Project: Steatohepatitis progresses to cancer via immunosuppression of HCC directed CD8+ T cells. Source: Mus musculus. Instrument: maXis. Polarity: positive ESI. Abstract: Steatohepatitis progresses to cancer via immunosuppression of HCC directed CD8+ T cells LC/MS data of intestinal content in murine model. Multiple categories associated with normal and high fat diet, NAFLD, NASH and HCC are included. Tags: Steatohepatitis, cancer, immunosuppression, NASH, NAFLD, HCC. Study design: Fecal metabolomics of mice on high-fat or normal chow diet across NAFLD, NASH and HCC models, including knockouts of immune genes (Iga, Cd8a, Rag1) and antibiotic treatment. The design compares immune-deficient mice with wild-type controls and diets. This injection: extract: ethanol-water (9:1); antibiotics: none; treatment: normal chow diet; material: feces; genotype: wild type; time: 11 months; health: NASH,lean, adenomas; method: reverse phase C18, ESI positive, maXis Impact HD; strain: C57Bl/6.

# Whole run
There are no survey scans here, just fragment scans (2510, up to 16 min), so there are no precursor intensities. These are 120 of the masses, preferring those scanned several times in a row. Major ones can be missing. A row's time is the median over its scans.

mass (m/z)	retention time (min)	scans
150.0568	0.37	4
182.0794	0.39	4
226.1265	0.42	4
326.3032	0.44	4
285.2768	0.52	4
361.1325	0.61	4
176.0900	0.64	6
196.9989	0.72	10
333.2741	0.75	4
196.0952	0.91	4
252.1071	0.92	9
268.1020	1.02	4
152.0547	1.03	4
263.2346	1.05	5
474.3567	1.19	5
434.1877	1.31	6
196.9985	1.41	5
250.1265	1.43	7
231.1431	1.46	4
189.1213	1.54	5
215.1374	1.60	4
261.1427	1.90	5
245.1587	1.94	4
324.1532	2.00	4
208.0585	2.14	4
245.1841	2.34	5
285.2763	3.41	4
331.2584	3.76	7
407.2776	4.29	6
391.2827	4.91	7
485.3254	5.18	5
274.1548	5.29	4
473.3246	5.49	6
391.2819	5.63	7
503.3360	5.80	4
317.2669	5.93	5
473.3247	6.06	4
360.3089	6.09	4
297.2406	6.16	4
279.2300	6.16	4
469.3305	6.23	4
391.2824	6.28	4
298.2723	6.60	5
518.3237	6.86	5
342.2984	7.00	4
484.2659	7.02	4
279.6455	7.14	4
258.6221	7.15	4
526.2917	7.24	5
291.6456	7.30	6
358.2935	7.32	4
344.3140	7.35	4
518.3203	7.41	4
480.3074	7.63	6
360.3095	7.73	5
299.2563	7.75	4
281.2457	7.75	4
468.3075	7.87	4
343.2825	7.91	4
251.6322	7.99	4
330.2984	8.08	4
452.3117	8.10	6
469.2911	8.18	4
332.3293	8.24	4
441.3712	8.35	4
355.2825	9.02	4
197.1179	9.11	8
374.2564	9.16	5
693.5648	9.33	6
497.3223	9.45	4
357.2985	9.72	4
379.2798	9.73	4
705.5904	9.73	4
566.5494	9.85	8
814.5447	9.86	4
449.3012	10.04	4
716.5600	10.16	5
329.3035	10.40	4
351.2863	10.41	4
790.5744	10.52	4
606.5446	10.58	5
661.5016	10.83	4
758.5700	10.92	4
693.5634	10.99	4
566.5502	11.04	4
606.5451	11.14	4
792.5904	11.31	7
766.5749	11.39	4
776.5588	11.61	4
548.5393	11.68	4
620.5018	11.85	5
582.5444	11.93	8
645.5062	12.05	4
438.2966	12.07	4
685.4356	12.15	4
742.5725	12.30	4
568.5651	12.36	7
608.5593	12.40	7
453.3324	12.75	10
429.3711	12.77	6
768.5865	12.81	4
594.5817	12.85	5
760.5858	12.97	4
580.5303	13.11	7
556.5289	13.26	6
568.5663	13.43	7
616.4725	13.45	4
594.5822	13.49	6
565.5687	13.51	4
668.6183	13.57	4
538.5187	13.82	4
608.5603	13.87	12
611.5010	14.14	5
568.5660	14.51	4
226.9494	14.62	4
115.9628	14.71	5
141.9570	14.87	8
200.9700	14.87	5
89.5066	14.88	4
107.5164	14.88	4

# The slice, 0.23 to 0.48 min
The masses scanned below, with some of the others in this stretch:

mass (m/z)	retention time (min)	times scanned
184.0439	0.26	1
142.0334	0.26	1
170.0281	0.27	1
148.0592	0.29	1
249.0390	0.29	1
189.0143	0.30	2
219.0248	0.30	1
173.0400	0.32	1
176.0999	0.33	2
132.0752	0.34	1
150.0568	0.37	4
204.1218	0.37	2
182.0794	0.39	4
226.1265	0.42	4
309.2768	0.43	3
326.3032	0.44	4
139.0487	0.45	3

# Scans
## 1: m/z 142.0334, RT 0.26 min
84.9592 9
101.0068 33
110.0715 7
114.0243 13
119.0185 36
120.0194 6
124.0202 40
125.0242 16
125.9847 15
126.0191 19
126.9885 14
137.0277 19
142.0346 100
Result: Likely magnesium adduct ion: MgC4H8NO3+. This scan alone may not settle the call. Confidence 0.93.

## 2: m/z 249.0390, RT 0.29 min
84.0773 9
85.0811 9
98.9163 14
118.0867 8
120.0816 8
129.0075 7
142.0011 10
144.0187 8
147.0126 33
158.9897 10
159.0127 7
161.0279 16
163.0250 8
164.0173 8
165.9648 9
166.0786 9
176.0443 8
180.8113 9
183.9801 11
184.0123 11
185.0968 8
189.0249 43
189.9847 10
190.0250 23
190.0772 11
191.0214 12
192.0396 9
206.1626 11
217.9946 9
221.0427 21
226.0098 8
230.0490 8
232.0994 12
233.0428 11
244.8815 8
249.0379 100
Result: Mass differences fit CO to 221.0427, CH5N to 217.9946.

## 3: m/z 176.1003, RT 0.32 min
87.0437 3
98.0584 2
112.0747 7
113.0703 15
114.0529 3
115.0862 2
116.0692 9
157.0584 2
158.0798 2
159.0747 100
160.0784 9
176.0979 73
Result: Low-mass fragments fit 116.0692 C5H10NO2+.

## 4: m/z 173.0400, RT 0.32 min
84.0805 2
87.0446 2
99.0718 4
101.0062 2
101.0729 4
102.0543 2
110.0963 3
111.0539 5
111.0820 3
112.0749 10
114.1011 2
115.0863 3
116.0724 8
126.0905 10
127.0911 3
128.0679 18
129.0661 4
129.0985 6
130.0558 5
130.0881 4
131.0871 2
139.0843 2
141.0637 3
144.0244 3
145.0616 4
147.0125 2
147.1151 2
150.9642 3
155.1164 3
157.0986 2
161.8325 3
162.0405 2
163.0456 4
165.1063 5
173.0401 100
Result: Low-mass fragments fit 87.0446 C4H7O2+.

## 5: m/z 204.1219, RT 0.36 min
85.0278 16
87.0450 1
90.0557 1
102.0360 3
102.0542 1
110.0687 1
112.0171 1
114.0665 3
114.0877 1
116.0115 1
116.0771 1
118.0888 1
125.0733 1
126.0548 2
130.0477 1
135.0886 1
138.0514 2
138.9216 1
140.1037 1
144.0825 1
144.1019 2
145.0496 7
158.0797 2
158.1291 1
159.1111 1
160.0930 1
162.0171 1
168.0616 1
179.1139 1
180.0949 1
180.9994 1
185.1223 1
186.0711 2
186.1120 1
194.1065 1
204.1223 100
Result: Composition C9H18NO4+; not identified further. Confidence 0.99.

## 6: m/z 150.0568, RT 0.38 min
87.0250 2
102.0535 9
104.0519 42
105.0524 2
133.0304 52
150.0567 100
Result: Best structure, with high confidence: Methionine, CSCCC(N)C(=O)O (C5H11NO2S, [M+H]+). Confidence 0.91. Likely class: Carboxylic acids and derivatives.
Possible structures for C5H11NO2S [M+H]+ (probability):
Methionine, CSCCC(N)C(=O)O: 0.91
other: 0.09

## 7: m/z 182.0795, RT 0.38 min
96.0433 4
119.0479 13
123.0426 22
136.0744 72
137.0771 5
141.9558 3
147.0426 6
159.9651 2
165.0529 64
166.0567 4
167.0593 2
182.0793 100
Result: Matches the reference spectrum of Tyrosine. Formula C9H11NO3, ion [M+H]+, structure NC(Cc1ccc(O)cc1)C(=O)O.

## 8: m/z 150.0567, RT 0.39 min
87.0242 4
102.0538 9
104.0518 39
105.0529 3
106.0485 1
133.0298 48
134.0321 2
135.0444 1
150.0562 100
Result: Best structure, with high confidence: Methionine, CSCCC(N)C(=O)O (C5H11NO2S, [M+H]+). Confidence 0.91.
Possible structures for C5H11NO2S [M+H]+ (probability):
Methionine, CSCCC(N)C(=O)O: 0.91
other: 0.09

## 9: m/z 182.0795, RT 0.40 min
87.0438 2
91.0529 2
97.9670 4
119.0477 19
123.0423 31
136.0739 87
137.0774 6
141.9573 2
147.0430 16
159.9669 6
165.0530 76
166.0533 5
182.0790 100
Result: Neutral losses: H3N (ammonia) to 165.0530, CH2O2 (formic acid (or H2O + CO)) to 136.0739. Diagnostic: 136.0739 tyrosine immonium. C9H11NO3, seen as [M+H]+. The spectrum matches Tyrosine, NC(Cc1ccc(O)cc1)C(=O)O (MSI level 2). A positional isomer or stereoisomer could give the same spectrum.

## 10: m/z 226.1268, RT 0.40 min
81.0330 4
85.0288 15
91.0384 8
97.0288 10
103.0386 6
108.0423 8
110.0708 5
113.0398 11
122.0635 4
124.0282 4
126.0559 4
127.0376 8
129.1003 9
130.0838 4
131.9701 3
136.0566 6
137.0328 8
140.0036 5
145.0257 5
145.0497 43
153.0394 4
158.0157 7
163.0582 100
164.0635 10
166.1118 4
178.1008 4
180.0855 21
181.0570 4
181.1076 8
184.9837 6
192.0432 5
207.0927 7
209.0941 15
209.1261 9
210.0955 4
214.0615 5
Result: Composition C8H20NO6+; not identified further. Confidence 1.00.

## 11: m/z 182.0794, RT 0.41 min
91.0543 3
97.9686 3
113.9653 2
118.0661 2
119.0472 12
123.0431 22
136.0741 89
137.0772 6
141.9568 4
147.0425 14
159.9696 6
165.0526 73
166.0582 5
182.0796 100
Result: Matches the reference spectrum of Tyrosine. Formula C9H11NO3, ion [M+H]+, structure Oc1ccc(CC(N)C(=O)O)cc1. No standard was run, so an isomer is possible.

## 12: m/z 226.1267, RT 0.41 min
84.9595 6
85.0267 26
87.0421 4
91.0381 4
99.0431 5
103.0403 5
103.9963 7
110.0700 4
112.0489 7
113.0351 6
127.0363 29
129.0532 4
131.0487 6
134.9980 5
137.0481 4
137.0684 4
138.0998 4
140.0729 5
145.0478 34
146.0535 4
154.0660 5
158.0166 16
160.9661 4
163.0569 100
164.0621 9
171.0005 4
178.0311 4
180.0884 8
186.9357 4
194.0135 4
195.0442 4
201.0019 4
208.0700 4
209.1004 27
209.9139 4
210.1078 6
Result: Mass differences fit NH3 to 209.1004. Composition C8H20NO6+; not identified further. This scan alone may not settle the call. Confidence 0.93.

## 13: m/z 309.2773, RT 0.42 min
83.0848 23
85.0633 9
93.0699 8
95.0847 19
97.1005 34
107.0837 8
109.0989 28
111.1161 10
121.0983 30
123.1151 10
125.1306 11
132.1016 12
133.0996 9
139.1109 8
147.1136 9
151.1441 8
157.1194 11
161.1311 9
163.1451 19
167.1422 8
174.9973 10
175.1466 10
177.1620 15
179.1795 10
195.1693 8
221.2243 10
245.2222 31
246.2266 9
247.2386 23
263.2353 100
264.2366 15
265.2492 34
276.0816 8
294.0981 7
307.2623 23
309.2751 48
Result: Mass differences fit C2H6O to 263.2353. A weak lead: FA 18:2 ethyl ester, C20H36O2, [M+H]+. Confidence 0.56.

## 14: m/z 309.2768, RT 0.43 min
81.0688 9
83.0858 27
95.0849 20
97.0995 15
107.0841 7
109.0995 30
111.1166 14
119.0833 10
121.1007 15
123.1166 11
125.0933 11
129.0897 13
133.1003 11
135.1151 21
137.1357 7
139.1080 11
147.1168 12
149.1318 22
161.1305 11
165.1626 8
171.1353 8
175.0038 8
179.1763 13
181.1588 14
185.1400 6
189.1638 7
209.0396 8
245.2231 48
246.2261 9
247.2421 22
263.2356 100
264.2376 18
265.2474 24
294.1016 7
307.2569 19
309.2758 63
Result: Fragments: 263.2356 C18H31O+, 245.2231 C18H29+. Composition C20H37O2+; not identified further. Confidence 0.99.

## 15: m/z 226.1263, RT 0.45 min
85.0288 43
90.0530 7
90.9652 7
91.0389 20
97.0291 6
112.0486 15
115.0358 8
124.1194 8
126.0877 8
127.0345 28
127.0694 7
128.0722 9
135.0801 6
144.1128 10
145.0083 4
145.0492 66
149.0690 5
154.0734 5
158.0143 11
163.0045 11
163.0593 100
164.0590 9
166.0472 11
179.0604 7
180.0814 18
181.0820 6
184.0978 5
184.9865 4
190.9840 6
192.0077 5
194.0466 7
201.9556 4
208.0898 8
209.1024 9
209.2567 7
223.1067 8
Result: Low-mass fragments fit 90.0530 C3H8NO2+.

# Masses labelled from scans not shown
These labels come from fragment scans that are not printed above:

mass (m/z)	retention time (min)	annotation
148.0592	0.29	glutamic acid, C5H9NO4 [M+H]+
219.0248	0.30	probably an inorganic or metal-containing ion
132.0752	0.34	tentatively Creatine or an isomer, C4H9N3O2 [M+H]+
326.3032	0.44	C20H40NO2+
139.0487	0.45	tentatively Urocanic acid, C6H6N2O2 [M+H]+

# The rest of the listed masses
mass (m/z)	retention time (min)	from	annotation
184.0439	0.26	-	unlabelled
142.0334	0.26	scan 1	probably a magnesium adduct ion
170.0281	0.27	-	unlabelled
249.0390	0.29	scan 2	unlabelled
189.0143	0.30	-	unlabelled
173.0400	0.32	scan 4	unlabelled
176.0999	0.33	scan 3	unlabelled
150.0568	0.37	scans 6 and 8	Methionine, C5H11NO2S [M+H]+
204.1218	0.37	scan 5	C9H18NO4+
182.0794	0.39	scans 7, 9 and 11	putatively Tyrosine, C9H11NO3 [M+H]+
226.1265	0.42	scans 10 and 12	C8H20NO6+
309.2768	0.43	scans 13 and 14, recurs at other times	tentatively FA 18:2 ethyl ester, C20H36O2 [M+H]+ (perhaps background, or a peak's tail)